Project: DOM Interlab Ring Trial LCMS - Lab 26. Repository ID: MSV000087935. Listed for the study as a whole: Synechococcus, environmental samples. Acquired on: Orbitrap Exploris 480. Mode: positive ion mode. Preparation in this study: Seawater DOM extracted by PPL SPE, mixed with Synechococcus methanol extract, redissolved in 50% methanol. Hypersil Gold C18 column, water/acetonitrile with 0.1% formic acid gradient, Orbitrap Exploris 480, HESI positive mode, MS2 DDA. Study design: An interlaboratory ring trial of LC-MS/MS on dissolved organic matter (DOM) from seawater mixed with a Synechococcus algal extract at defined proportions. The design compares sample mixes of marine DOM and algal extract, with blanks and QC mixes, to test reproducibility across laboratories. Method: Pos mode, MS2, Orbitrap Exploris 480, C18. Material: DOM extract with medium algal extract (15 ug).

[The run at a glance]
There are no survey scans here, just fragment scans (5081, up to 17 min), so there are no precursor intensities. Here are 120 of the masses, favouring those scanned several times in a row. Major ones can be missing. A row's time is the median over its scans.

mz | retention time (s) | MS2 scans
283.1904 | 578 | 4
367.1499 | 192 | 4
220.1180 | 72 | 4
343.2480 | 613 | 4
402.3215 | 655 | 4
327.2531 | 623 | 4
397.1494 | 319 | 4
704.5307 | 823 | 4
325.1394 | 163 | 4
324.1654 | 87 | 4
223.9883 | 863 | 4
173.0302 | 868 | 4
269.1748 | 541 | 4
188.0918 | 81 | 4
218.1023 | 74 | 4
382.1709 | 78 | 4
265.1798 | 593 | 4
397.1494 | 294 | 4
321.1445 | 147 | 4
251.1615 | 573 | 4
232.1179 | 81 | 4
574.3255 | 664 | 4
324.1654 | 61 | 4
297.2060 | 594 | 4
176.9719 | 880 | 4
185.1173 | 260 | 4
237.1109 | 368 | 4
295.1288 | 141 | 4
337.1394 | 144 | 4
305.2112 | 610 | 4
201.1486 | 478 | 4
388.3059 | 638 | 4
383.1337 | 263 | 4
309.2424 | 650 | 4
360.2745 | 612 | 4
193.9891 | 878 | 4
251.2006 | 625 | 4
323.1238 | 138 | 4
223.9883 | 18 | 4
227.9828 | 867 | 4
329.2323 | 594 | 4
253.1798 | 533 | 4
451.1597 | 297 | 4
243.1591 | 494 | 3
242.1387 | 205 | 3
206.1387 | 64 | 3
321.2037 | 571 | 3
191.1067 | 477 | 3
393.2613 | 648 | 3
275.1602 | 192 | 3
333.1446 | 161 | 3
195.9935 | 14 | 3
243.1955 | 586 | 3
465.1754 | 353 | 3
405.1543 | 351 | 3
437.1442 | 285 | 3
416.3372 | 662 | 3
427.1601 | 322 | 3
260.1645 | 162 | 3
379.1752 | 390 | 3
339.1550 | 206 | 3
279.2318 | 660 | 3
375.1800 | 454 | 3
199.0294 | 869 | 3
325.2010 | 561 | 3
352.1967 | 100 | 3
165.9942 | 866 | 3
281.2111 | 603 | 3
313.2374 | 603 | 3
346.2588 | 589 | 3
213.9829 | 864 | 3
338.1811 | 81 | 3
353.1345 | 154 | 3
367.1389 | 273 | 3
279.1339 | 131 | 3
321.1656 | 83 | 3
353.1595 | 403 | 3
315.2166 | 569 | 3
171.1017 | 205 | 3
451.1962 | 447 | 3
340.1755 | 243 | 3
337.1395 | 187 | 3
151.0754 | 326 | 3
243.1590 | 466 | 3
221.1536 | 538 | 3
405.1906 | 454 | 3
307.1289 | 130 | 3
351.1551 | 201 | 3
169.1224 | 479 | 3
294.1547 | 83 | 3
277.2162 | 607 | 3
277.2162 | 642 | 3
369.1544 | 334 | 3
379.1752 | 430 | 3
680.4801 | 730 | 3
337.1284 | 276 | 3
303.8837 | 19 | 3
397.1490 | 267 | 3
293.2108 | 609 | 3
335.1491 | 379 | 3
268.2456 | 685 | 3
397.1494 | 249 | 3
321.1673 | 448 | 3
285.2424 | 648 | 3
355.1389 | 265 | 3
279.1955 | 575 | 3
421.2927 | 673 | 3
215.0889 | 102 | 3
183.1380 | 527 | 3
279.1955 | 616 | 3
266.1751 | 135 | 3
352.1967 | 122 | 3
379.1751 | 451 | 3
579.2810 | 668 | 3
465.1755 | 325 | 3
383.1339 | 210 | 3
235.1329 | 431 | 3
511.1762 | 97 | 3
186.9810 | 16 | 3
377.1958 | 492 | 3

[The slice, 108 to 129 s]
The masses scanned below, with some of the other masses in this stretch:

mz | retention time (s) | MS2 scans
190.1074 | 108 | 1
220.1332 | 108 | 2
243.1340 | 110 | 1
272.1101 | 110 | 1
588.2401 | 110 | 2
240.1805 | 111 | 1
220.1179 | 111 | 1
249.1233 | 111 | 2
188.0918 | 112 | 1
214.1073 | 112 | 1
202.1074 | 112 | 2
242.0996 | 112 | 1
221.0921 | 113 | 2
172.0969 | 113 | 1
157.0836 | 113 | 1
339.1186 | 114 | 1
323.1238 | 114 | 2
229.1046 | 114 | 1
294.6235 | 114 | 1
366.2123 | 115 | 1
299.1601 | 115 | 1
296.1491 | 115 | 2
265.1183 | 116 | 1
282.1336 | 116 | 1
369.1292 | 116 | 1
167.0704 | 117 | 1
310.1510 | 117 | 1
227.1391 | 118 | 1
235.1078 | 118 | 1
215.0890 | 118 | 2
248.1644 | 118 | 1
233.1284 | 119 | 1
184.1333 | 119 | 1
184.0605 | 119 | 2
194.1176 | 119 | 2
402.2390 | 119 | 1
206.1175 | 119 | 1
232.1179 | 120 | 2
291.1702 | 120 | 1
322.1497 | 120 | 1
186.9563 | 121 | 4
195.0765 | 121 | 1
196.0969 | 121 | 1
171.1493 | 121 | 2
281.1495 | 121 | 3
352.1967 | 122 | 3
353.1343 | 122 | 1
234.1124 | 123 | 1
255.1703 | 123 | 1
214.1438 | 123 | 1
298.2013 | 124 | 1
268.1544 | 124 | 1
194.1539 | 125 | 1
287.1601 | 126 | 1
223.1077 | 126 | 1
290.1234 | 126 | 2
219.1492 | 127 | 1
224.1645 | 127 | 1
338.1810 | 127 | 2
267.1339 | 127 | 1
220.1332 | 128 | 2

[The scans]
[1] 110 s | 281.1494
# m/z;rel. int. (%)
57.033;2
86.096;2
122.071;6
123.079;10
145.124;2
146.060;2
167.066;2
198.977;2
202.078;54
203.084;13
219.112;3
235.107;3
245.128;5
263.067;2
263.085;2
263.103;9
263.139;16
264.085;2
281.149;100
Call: Ion formula probably C14H21N2O4+. A better scan would help confirm this.

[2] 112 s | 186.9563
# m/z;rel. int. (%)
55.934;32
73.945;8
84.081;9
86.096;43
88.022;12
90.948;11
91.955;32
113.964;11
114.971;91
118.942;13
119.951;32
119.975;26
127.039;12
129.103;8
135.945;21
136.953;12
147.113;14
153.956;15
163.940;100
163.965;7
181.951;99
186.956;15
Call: Reads as inorganic or metal-containing ion.

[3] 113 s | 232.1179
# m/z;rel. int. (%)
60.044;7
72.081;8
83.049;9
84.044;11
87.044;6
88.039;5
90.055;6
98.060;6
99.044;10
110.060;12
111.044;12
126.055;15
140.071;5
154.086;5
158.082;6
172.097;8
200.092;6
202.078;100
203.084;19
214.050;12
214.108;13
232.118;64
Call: Ion formula probably C10H18NO5+.

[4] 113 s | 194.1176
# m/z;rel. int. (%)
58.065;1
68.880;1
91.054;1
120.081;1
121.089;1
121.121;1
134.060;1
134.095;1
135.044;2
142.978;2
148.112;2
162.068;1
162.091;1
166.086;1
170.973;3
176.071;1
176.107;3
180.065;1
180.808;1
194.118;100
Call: Ion formula C11H16NO2+; adduct and structure open.
Fragment ions:
  58.065 C3H8N+
  91.054 C7H7+
  120.081 C8H10N+ (C3H6O2 lost)
  121.089 C8H11N+•
  134.060 C8H8NO+ (C3H8O lost)
  135.044 C8H7O2+ (C3H9N lost)
  148.112 C10H14N+ (CH2O2 lost)
  162.068 C10H10O2+•
  162.091 C10H12NO+ (CH4O lost)
  166.086 C9H12NO2+ (C2H4 lost)
  176.107 C11H14NO+ (H2O lost)
  194.118 C11H16NO2+ precursor

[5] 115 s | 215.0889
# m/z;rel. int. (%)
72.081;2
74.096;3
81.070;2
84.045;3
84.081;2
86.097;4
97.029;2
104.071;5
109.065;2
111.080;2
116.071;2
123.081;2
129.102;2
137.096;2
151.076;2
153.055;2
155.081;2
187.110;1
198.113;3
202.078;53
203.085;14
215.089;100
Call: Ion formula probably C8H16NaO5+. This spectrum alone may not be enough to confirm it.

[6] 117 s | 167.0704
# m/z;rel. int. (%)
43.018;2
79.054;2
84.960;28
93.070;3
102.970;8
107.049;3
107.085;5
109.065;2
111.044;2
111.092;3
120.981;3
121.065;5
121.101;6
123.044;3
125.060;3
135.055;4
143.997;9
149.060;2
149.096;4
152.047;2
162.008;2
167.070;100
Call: Ion formula probably C9H11O3+.

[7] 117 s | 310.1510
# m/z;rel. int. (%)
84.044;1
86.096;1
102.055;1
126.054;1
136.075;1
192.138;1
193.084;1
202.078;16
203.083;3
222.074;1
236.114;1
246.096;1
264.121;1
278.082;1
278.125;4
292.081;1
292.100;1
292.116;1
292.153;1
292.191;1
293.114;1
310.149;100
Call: Mass differences fit CH4O to 278.125. Fragments with one fitting formula: 86.096 C5H12N+.

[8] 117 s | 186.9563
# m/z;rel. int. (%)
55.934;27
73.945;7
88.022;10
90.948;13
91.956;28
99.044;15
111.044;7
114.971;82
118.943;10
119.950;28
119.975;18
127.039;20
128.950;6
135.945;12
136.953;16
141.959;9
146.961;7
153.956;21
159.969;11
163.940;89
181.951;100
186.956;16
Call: Reads as inorganic or metal-containing ion.

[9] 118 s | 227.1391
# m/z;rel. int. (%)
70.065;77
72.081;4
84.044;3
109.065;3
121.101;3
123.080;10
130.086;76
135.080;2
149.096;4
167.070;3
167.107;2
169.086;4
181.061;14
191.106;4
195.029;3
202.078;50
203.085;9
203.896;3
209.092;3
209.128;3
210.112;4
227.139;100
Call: Ion C11H19N2O3+, likely [M+H]+ of C11H18N2O3; structure open. Class: Carboxylic acids and derivatives.
Fragment ions:
  70.065 C4H8N+
  72.081 C4H10N+
  109.065 C7H9O+
  123.080 C8H11O+
  130.086 C6H12NO2+ (C5H7NO lost)
  149.096 C10H13O+ (CH6N2O2 lost)
  169.086 C9H13O3+ (C2H6N2 lost)
  209.128 C11H17N2O2+ (H2O lost)
  210.112 C11H16NO3+ (NH3 lost)
  227.139 C11H19N2O3+ precursor

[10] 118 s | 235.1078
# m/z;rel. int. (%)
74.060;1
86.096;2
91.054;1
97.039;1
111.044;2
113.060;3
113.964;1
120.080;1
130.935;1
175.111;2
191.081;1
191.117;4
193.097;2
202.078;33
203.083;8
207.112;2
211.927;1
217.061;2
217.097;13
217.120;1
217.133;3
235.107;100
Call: Ion C12H15N2O3+, likely [M+H]+ of C12H14N2O3; structure open.

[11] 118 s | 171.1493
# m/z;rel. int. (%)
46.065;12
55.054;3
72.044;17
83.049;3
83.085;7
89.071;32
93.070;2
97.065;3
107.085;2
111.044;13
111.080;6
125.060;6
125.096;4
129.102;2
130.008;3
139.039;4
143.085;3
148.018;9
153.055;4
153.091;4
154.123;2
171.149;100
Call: Ion C9H19N2O+, likely [M+H]+ of C9H18N2O; structure open.
Fragment ions:
  46.065 C2H8N+
  55.054 C4H7+
  72.044 C3H6NO+ (C6H13N lost)
  83.049 C5H7O+ (C4H12N2 lost)
  83.085 C6H11+ (C3H8N2O lost)
  89.071 C3H9N2O+ (C6H10 lost)
  93.070 C7H9+
  97.065 C6H9O+ (C3H10N2 lost)
  107.085 C8H11+
  111.080 C7H11O+ (C2H8N2 lost)
  125.096 C8H13O+ (CH6N2 lost)
  129.102 C6H13N2O+ (C3H6 lost)
  154.123 C9H16NO+ (NH3 lost)
  171.149 C9H19N2O+ precursor
Structure candidates for C9H18N2O [M+H]+, most likely first:
  3-Cyclohexyl-1,1-dimethylurea, CN(C)C(=O)NC1CCCCC1, p=0.43
  something else, p=0.57

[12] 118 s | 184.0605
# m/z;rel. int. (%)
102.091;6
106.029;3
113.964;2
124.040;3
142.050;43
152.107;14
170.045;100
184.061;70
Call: Ion C8H10NO4+, likely [M+H]+ of C8H9NO4; structure open. Class: Pyridines and derivatives.
Fragment ions:
  142.050 C6H8NO3+ (C2H2O lost)
  170.045 C7H8NO4+ (CH2 lost)
  184.061 C8H10NO4+ precursor
Structure candidates for C8H9NO4 [M+H]+, most likely first:
  methyl 5-(dihydroxymethyl)pyridine-2-carboxylate, COC(=O)c1ccc(C(O)O)cn1, p=0.16
  something else, p=0.84

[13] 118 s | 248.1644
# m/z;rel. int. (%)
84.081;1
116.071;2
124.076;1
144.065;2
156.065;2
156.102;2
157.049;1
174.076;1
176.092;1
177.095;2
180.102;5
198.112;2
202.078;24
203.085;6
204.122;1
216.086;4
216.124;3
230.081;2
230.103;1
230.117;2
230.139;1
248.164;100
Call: Ion formula probably C15H22NO2+. This spectrum alone may not be enough to confirm it.

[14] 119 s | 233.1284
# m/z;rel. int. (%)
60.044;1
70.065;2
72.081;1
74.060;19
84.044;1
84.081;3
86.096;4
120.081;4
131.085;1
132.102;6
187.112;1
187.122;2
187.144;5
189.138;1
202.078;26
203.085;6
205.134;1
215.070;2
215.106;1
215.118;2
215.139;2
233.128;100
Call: Ion formula probably C13H17N2O2+.

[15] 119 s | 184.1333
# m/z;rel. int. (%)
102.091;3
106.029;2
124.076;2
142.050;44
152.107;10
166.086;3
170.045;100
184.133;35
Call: Ion formula probably C10H18NO2+. This spectrum alone may not be enough to confirm it. Some main peaks are unassigned, so the spectrum may be mixed.

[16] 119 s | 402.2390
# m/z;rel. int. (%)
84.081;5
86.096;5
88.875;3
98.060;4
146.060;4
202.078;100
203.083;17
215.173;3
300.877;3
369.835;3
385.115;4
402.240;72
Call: Formula candidates: C18H38NNaO5P+ 0.12. Fragments with one fitting formula: 84.081 C5H10N+.

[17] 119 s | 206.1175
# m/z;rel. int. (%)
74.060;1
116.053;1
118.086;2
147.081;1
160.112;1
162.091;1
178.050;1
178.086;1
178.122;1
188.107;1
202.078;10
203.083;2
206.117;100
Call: Ion formula probably C12H16NO2+. This spectrum alone may not be enough to confirm it.

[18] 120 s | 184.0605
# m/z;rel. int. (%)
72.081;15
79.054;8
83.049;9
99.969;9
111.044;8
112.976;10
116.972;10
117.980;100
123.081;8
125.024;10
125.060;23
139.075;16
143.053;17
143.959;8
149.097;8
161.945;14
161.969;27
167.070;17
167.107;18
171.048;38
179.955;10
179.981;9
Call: Ion formula probably C8H10NO4+. Some main peaks are unassigned, so the spectrum may be mixed.

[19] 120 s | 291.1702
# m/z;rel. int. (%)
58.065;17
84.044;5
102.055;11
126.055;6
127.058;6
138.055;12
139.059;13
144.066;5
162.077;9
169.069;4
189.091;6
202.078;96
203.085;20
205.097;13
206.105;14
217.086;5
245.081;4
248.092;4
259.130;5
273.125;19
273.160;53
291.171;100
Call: Formula candidates: C16H23N2O3+ 0.82. Top candidate: [M+H]+ of C16H22N2O3. Assuming C16H23N2O3+: fragments: 273.160 C16H21N2O2+, 217.086 C13H13O3+, 205.097 C11H13N2O2+, 189.091 C12H13O2+, 144.066 C6H10NO3+, 138.055 C7H8NO2+, 126.055 C6H8NO2+, 102.055 C4H8NO2+, 84.044 C4H6NO+, 58.065 C3H8N+. Mass differences fit H2O to 273.160.

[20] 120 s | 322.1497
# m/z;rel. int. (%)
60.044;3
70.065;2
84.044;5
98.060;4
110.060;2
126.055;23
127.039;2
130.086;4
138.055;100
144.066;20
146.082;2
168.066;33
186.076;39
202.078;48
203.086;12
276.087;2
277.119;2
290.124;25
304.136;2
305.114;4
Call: Ion C13H24NO8+, likely [M+H]+ of C13H23NO8; structure open. Class: Organooxygen compounds.
Fragment ions:
  84.044 C4H6NO+
  98.060 C5H8NO+
  126.055 C6H8NO2+
  138.055 C7H8NO2+
  144.066 C6H10NO3+
  168.066 C8H10NO3+
  186.076 C8H12NO4+
  290.124 C12H20NO7+ (CH4O lost)

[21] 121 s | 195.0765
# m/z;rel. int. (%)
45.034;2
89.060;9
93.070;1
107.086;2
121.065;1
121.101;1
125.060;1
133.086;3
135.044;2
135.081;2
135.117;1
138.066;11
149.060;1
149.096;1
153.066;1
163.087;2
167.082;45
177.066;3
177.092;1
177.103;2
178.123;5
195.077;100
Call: Ion C9H11N2O3+, likely [M+H]+ of C9H10N2O3; structure open.
Fragment ions:
  45.034 C2H5O+
  135.044 C8H7O2+ (CH4N2O lost)
  167.082 C8H11N2O2+ (CO lost)
  177.066 C9H9N2O2+ (H2O lost)
  195.077 C9H11N2O3+ precursor

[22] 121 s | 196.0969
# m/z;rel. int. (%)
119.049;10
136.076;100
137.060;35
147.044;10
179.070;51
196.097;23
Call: Level 2: Tyrosine methyl ester | C10H13NO3 | [M+H]+ | COC(=O)C(N)Cc1ccc(O)cc1. Belongs to Organic acids and derivatives > Carboxylic acids and derivatives.
Fragment ions:
  119.049 C8H7O+ (C2H7NO2 lost)
  136.076 C8H10NO+ tyrosine immonium
  137.060 C8H9O2+ (C2H5NO lost)
  147.044 C9H7O2+
  179.070 C10H11O3+ (NH3 lost)
  196.097 C10H14NO3+ precursor

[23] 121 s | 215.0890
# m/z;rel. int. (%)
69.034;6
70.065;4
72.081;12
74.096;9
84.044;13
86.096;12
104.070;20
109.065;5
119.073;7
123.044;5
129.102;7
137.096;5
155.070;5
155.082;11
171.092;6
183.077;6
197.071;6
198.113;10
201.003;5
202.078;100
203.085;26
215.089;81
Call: Fragments with one fitting formula: 155.082 C7H11N2O2+, 104.070 C4H10NO2+, 84.044 C4H6NO+, 72.081 C4H10N+.

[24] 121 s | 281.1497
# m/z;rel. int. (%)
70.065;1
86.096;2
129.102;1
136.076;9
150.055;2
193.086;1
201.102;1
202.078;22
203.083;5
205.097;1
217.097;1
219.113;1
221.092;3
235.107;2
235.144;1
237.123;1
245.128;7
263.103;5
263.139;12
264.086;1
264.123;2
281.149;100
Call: Ion formula probably C14H21N2O4+. A better scan would help confirm this.
Fragment ions:
  70.065 C4H8N+
  86.096 C5H12N+
  129.102 C6H13N2O+
  136.076 C8H10NO+
  150.055 C8H8NO2+
  193.086 C11H13O3+ (C3H8N2O lost)
  201.102 C12H13N2O+
  205.097 C11H13N2O2+ (C3H8O2 lost)
  217.097 C12H13N2O2+
  219.113 C12H15N2O2+ (C2H6O2 lost)
  221.092 C11H13N2O3+ (C3H8O lost)
  235.107 C12H15N2O3+ (C2H6O lost)
  235.144 C13H19N2O2+ (CH2O2 lost)
  237.123 C12H17N2O3+ (C2H4O lost)
  245.128 C14H17N2O2+ (2 H2O lost)
  263.139 C14H19N2O3+ (H2O lost)
  264.123 C14H18NO4+ (NH3 lost)
  281.149 C14H21N2O4+ precursor

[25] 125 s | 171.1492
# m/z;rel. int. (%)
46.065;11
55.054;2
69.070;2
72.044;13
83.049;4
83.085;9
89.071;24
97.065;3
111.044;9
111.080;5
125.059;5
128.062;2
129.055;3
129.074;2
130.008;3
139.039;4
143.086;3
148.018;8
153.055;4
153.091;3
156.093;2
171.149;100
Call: Ion C9H19N2O+, likely [M+H]+ of C9H18N2O; structure open.
Fragment ions:
  46.065 C2H8N+
  55.054 C4H7+
  69.070 C5H9+
  72.044 C3H6NO+ (C6H13N lost)
  83.049 C5H7O+ (C4H12N2 lost)
  83.085 C6H11+ (C3H8N2O lost)
  89.071 C3H9N2O+ (C6H10 lost)
  97.065 C6H9O+ (C3H10N2 lost)
  111.080 C7H11O+ (C2H8N2 lost)
  171.149 C9H19N2O+ precursor

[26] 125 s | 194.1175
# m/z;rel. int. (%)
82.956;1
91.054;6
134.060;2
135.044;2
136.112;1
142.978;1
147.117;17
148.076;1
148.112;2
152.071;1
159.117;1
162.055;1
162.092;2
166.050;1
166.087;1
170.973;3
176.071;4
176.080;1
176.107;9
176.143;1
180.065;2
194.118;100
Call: Ion formula C11H16NO2+; adduct and structure open.

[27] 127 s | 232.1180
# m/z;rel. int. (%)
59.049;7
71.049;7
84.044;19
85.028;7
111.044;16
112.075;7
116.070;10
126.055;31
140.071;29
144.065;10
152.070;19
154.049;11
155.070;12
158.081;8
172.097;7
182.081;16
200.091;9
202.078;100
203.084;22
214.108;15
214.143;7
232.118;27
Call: Ion formula probably C10H18NO5+.
Fragment ions:
  59.049 C3H7O+
  71.049 C4H7O+
  84.044 C4H6NO+
  85.028 C4H5O2+
  111.044 C6H7O2+
  112.075 C6H10NO+
  116.070 C5H10NO2+
  126.055 C6H8NO2+
  140.071 C7H10NO2+ (C3H8O3 lost)
  144.065 C6H10NO3+ (C4H8O2 lost)
  152.070 C8H10NO2+
  154.049 C7H8NO3+
  155.070 C8H11O3+ (C2H7NO2 lost)
  158.081 C7H12NO3+ (C3H6O2 lost)
  172.097 C8H14NO3+ (C2H4O2 lost)
  182.081 C9H12NO3+
  200.091 C9H14NO4+ (CH4O lost)
  214.108 C10H16NO4+ (H2O lost)
  232.118 C10H18NO5+ precursor

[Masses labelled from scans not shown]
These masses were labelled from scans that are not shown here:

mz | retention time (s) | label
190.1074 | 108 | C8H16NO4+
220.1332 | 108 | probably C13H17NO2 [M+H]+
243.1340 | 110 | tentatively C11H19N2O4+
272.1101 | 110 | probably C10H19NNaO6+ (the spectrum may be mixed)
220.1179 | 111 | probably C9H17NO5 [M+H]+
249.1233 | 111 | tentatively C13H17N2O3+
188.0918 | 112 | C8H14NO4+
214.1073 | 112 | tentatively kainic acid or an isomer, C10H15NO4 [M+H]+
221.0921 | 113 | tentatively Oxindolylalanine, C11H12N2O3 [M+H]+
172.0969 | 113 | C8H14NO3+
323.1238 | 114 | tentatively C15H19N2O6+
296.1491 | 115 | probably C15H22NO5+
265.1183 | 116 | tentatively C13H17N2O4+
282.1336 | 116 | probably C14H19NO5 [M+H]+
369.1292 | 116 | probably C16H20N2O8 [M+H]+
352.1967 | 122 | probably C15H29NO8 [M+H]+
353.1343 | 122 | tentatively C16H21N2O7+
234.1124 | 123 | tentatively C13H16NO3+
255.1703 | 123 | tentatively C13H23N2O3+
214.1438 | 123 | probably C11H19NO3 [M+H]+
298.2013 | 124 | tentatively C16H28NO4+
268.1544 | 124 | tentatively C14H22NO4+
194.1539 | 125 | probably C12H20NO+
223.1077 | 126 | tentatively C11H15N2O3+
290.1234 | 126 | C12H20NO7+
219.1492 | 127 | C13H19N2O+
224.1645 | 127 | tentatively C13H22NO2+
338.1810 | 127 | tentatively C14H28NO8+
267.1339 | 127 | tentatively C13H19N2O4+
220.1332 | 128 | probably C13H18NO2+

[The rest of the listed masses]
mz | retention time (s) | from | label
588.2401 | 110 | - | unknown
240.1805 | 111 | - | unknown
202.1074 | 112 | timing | probably [M+H-H2O]+ of the molecule that gives 220.1179 (C9H17NO5)
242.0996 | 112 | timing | probably [M+Na]+ of the molecule that gives 220.1179 (C9H17NO5)
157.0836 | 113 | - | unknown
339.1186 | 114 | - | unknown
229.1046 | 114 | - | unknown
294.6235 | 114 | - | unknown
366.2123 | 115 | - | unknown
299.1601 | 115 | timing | probably [M+NH4]+ of the molecule that gives 282.1336 (C14H19NO5)
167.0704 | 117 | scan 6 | tentatively C9H11O3+
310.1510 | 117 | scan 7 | unknown
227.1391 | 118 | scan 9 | probably C11H18N2O3 [M+H]+
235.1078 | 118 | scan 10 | probably C12H14N2O3 [M+H]+
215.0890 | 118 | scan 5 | tentatively C8H16NaO5+
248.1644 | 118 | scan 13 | tentatively C15H22NO2+
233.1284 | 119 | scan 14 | tentatively C13H17N2O2+
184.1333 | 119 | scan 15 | tentatively C10H18NO2+ (the spectrum may be mixed)
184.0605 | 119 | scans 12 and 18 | probably C8H9NO4 [M+H]+
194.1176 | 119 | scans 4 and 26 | C11H16NO2+
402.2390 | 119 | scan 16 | unknown
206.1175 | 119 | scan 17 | tentatively C12H16NO2+
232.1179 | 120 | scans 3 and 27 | tentatively C10H18NO5+
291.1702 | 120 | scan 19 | unknown
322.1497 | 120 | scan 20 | probably C13H23NO8 [M+H]+
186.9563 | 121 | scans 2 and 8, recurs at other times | probably an inorganic or metal-containing ion (perhaps background, or a peak's tail)
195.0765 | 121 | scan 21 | probably C9H10N2O3 [M+H]+
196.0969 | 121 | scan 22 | putatively Tyrosine methyl ester, C10H13NO3 [M+H]+
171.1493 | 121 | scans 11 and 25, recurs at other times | probably C9H18N2O [M+H]+ (perhaps background, or a peak's tail)
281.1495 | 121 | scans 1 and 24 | tentatively C14H21N2O4+
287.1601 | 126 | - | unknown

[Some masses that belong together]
- At 111 s, 3 masses probably come from one molecule, C9H17NO5: 220.1179 [M+H]+, 242.0996 [M+Na]+ and 202.1074 [M+H-H2O]+.
- At 116 s, 2 masses probably come from one molecule, C14H19NO5: 282.1336 [M+H]+ and 299.1601 [M+NH4]+.